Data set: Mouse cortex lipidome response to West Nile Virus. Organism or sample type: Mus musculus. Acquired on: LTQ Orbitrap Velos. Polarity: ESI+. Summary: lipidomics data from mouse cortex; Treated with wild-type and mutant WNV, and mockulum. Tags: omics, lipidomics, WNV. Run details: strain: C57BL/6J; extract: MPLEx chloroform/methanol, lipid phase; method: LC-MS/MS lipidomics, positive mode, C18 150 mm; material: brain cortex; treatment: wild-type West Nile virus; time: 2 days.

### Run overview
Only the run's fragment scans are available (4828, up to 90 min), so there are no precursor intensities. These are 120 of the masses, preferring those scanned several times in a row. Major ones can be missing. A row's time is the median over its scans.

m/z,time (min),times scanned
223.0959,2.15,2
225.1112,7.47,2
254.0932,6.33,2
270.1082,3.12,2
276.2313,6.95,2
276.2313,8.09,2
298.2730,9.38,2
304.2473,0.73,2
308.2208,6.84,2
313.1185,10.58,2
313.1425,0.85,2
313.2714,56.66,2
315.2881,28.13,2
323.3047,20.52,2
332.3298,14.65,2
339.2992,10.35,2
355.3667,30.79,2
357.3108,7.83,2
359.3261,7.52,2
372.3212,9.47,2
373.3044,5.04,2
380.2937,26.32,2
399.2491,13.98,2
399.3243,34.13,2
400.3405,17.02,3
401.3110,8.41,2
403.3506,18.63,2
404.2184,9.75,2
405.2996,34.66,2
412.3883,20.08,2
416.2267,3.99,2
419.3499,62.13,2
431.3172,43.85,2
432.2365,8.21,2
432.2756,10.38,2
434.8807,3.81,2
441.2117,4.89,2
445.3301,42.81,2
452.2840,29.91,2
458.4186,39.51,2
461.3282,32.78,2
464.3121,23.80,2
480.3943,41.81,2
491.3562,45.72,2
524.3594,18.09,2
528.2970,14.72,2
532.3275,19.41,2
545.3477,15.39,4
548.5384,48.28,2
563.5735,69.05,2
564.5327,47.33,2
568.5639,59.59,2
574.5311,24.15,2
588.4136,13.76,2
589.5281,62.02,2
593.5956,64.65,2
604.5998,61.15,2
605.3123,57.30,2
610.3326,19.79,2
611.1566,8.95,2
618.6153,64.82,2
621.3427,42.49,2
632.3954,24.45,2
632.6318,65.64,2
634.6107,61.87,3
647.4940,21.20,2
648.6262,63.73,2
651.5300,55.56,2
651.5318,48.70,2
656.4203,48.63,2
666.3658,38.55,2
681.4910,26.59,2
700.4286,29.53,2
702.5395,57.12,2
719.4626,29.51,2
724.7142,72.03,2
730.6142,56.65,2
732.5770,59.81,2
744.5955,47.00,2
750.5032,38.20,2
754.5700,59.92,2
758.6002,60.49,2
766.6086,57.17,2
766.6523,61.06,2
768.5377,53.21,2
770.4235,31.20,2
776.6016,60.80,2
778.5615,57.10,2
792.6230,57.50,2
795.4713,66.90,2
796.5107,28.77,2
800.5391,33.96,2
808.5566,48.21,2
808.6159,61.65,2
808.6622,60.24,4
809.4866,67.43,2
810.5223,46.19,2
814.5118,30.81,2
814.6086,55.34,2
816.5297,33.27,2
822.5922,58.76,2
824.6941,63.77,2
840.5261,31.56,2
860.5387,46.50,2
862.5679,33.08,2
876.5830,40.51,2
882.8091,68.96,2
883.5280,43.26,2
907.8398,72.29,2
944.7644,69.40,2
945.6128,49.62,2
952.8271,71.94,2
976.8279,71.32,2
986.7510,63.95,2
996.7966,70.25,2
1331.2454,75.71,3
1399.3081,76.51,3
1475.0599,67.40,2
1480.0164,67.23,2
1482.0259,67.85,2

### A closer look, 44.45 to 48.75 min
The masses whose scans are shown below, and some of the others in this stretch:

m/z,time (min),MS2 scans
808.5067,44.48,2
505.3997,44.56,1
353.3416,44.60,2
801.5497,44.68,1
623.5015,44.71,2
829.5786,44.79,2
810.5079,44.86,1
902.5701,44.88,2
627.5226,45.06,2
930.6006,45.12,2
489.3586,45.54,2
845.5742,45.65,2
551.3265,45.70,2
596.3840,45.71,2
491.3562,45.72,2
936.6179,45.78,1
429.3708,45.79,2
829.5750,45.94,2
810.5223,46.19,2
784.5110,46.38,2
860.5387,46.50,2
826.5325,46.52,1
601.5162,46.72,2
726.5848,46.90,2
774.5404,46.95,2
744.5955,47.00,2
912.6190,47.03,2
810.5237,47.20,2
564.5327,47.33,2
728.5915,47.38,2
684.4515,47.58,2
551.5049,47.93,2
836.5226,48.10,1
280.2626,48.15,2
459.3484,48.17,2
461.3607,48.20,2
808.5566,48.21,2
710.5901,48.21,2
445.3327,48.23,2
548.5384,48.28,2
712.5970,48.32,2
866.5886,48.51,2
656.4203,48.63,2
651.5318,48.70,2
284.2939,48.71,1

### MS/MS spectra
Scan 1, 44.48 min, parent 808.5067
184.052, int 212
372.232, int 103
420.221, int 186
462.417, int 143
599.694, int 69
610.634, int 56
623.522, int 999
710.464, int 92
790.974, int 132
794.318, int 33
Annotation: Ion C44H75NO10P+, likely [M+H]+ of C44H74NO10P; structure open. A better scan would help confirm this.
Peaks: 372.232: C26H30NO+; 623.522: C38H71O6+ (loss of C6H4NO4P)

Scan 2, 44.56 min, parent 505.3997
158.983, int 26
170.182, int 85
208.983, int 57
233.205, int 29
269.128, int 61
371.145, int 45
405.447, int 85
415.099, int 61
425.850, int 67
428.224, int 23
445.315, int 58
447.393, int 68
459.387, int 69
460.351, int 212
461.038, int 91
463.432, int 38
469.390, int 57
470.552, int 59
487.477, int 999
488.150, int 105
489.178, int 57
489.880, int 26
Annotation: Best ion formula, uncertain: C30H53N2O4+. A better scan would help confirm this.

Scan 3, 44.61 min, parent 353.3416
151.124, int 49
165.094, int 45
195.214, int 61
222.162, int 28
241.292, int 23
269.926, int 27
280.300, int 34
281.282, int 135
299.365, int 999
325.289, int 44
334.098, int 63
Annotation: Best ion formula, uncertain: C23H45O2+. A better scan would help confirm this. Some main peaks are unassigned, so the spectrum may be mixed.

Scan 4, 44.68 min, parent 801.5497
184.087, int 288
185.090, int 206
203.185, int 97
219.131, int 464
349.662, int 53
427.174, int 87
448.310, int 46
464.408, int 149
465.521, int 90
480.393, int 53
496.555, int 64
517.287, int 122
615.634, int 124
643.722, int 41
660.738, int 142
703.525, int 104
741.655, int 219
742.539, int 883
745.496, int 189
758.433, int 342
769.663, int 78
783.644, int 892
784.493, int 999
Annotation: Best ion formula, uncertain: C48H73N4O6+. A better scan would help confirm this. Some main peaks are unassigned, so the spectrum may be mixed.

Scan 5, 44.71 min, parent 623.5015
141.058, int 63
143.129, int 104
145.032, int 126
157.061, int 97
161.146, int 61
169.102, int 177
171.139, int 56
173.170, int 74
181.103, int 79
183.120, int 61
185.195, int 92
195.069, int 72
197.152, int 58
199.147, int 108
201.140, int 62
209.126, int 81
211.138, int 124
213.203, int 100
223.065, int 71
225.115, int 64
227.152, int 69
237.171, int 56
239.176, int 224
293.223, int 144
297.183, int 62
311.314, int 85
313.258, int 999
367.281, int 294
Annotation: Composition C41H67O4+; not identified further. A better scan would help confirm this. Some main peaks are unassigned, so the spectrum may be mixed.

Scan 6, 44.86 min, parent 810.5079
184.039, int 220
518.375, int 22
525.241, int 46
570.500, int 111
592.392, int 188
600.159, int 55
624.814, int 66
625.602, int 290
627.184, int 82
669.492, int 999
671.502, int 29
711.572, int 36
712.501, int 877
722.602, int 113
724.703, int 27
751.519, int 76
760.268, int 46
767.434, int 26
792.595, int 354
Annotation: Best ion formula, uncertain: C47H73NO8P+. A better scan would help confirm this.

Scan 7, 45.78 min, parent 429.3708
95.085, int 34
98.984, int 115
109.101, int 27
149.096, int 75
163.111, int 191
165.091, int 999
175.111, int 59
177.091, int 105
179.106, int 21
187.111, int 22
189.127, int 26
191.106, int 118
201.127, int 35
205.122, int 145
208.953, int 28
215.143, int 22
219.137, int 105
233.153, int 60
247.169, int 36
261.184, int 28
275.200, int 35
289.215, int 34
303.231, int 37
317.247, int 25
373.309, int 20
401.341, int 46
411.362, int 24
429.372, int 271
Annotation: Composition C29H49O2+; not identified further.
Peaks: 149.096: C10H13O+; 163.111: C11H15O+; 165.091: C10H13O2+; 175.111: C12H15O+; 177.091: C11H13O2+; 191.106: C12H15O2+; 205.122: C13H17O2+; 219.137: C14H19O2+; 233.153: C15H21O2+ (loss of C14H28); 401.341: C27H45O2+ (loss of C2H4); 429.372: precursor

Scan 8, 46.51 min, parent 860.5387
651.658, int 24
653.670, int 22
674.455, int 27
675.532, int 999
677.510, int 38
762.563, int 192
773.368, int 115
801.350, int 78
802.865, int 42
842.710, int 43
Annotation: Fragments are those of a phosphatidylserine. Mass fits PS 42:8, C48H78NO10P, as [M+H]+.
Peaks: 762.563: C48H76NO6+ (loss of H3PO4)

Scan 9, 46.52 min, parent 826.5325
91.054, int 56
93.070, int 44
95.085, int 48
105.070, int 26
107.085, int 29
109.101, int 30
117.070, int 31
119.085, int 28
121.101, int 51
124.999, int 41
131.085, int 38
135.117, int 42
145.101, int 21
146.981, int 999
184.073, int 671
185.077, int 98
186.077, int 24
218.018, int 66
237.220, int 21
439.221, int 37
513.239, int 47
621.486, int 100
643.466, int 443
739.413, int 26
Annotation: Ion C46H78NNaO8P+, likely [M+Na]+ of C46H78NO8P; structure open.
Peaks: 91.054: C7H7+; 93.070: C7H9+; 95.085: C7H11+; 121.101: C9H13+; 135.117: C10H15+; 146.981: C2H5NaO4P+; 218.018: C5H10NNaO5P+

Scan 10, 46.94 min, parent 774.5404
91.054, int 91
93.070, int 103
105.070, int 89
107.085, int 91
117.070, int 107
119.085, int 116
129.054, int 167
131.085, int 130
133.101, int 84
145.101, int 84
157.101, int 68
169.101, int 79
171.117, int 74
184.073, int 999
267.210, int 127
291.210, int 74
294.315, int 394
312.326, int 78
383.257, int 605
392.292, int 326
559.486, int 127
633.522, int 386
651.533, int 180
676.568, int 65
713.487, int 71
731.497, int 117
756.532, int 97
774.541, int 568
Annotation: Composition C45H77NO7P+; not identified further.
Peaks: 91.054: C7H7+; 93.070: C7H9+; 105.070: C8H9+; 107.085: C8H11+; 117.070: C9H9+; 119.085: C9H11+; 129.054: C6H9O3+; 131.085: C10H11+; 133.101: C10H13+; 145.101: C11H13+; 157.101: C12H13+; 169.101: C13H13+; 171.117: C13H15+; 184.073: C5H15NO4P+; 267.210: C20H27+; 291.210: C22H27+; 294.315: C20H40N+; 312.326: C20H42NO+; 383.257: C25H35O3+; 392.292: C20H43NO4P+; 633.522: C43H69O3+ (loss of C2H8NO4P); 651.533: C43H71O4+ (loss of C2H6NO3P); 676.568: C45H74NO3+ (loss of H3PO4); 713.487: C43H70O6P+ (loss of C2H7NO); 731.497: C43H72O7P+ (loss of C2H5N); 756.532: C45H75NO6P+ (loss of H2O); 774.541: precursor

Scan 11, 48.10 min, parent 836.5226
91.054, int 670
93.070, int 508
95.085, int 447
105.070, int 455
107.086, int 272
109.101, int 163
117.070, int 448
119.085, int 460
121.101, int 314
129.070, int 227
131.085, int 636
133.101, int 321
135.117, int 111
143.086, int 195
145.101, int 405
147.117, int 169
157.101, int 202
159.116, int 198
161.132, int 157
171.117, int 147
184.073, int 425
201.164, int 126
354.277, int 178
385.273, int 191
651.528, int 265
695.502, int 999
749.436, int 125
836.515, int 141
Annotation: Composition C49H75NO8P+; not identified further.
Peaks: 91.054: C7H7+; 93.070: C7H9+; 95.085: C7H11+; 105.070: C8H9+; 107.086: C8H11+; 109.101: C8H13+; 117.070: C9H9+; 119.085: C9H11+; 121.101: C9H13+; 129.070: C10H9+; 131.085: C10H11+; 133.101: C10H13+; 135.117: C10H15+; 143.086: C11H11+; 145.101: C11H13+; 147.117: C11H15+; 157.101: C12H13+; 159.116: C12H15+; 161.132: C12H17+; 171.117: C13H15+; 184.073: C5H15NO4P+; 201.164: C15H21+; 385.273: C25H37O3+; 695.502: C47H67O4+ (loss of C2H8NO4P); 836.515: precursor

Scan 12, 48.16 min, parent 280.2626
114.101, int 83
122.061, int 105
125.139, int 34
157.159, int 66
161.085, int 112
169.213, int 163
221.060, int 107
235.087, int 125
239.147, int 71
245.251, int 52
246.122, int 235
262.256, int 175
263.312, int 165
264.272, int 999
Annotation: Composition C18H34NO+; not identified further. A better scan would help confirm this. Some main peaks are unassigned, so the spectrum may be mixed.

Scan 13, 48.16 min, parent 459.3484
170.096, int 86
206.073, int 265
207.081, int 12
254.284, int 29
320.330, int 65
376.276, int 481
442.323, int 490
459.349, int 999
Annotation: Best ion formula, uncertain: C29H48ClN2+.
Peaks: 170.096: C12H12N+; 206.073: C12H13ClN+; 254.284: C17H36N+; 320.330: C22H42N+ (loss of C7H6ClN); 376.276: C24H39ClN+ (loss of C5H9N); 442.323: C29H45ClN+ (loss of NH3); 459.349: precursor

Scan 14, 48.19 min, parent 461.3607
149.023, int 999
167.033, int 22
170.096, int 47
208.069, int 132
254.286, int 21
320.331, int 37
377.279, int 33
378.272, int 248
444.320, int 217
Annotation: Ion C29H49O4+, likely [M+H]+ of C29H48O4; structure open.
Peaks: 149.023: C8H5O3+
Chance of each structure for C29H48O4 [M+H]+: 1-O-decyl 2-O-undecyl benzene-1,2-dicarboxylate, CCCCCCCCCCCOC(=O)c1ccccc1C(=O)OCCCCCCCCCC, p=16%; CCCCCCCCCCCCCCOC(=O)c1ccccc1C(=O)OC(C(C)C)C(C)C, p=11%; 2-O-heptan-2-yl 1-O-tetradecyl benzene-1,2-dicarboxylate, CCCCCCCCCCCCCCOC(=O)c1ccccc1C(=O)OC(C)CCCCC, p=9%; CCCCCCCCCCCCCCOC(=O)c1ccccc1C(=O)OC(C)CCC(C)C, p=5%; 1-O-octyl 2-O-tridecyl benzene-1,2-dicarboxylate, CCCCCCCCCCCCCOC(=O)c1ccccc1C(=O)OCCCCCCCC, p=4%; something else, p=55%

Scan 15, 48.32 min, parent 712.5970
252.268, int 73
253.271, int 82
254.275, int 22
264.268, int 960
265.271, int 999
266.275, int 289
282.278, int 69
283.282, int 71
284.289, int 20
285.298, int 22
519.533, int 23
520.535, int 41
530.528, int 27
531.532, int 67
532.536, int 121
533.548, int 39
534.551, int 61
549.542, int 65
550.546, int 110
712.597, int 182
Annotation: Losses from the precursor: C6H10O5 to 550.546, C6H12O6 to 532.536.

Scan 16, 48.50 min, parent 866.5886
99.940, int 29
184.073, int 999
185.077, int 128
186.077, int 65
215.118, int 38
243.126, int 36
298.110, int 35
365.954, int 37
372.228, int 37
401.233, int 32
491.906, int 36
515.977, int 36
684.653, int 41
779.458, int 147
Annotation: Best ion formula, uncertain: C48H85NO10P+.
Peaks: 184.073: C5H15NO4P+

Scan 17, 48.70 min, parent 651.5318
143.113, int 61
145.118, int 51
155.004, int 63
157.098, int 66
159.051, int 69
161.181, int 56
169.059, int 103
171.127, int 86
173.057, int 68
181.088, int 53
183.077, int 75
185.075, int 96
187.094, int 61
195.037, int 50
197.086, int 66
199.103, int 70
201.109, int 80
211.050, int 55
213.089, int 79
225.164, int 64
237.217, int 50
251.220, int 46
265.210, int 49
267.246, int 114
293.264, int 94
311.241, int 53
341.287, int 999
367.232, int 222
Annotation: Best ion formula, uncertain: C43H71O4+.

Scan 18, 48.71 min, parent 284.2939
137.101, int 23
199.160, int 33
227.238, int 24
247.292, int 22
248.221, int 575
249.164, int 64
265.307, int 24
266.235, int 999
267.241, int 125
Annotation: Best ion formula, uncertain: C18H38NO+. A better scan would help confirm this.

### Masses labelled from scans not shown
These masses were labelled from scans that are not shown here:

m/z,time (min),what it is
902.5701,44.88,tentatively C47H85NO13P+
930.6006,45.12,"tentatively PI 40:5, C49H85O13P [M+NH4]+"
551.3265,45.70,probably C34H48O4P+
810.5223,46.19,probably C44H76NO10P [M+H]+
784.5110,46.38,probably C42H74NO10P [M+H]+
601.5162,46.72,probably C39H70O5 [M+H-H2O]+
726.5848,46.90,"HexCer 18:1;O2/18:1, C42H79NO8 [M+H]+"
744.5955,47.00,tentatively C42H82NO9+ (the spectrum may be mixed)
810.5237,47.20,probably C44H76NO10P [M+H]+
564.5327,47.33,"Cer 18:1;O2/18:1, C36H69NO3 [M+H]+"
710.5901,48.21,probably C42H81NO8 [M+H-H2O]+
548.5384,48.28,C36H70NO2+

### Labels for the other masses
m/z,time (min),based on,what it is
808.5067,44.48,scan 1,probably C44H74NO10P [M+H]+
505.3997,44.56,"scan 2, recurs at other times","tentatively C30H53N2O4+ (perhaps background, or a peak's tail)"
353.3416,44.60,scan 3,tentatively C23H45O2+ (the spectrum may be mixed)
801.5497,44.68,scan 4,tentatively C48H73N4O6+ (the spectrum may be mixed)
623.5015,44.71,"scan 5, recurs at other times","probably C41H67O4+ (the spectrum may be mixed) (perhaps background, or a peak's tail)"
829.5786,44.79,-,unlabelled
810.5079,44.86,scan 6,tentatively C47H73NO8P+
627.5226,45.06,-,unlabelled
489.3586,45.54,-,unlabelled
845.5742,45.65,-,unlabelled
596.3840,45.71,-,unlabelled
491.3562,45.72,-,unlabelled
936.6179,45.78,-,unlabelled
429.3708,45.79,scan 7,C29H49O2+
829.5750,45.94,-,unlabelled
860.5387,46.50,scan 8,"PS 42:8, C48H78NO10P [M+H]+"
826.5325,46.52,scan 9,probably C46H78NO8P [M+Na]+
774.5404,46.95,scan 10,C45H77NO7P+
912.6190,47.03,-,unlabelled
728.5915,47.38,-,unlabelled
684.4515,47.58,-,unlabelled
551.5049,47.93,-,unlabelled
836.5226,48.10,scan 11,C49H75NO8P+
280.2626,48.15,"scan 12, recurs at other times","probably C18H34NO+ (the spectrum may be mixed) (perhaps background, or a peak's tail)"
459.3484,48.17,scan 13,tentatively C29H48ClN2+
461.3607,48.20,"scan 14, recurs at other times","probably C29H48O4 [M+H]+ (perhaps background, or a peak's tail)"
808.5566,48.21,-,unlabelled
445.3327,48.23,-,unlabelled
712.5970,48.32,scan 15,unlabelled
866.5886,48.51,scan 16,tentatively C48H85NO10P+
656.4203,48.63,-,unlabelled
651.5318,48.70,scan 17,tentatively C43H71O4+
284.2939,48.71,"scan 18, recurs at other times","tentatively C18H38NO+ (perhaps background, or a peak's tail)"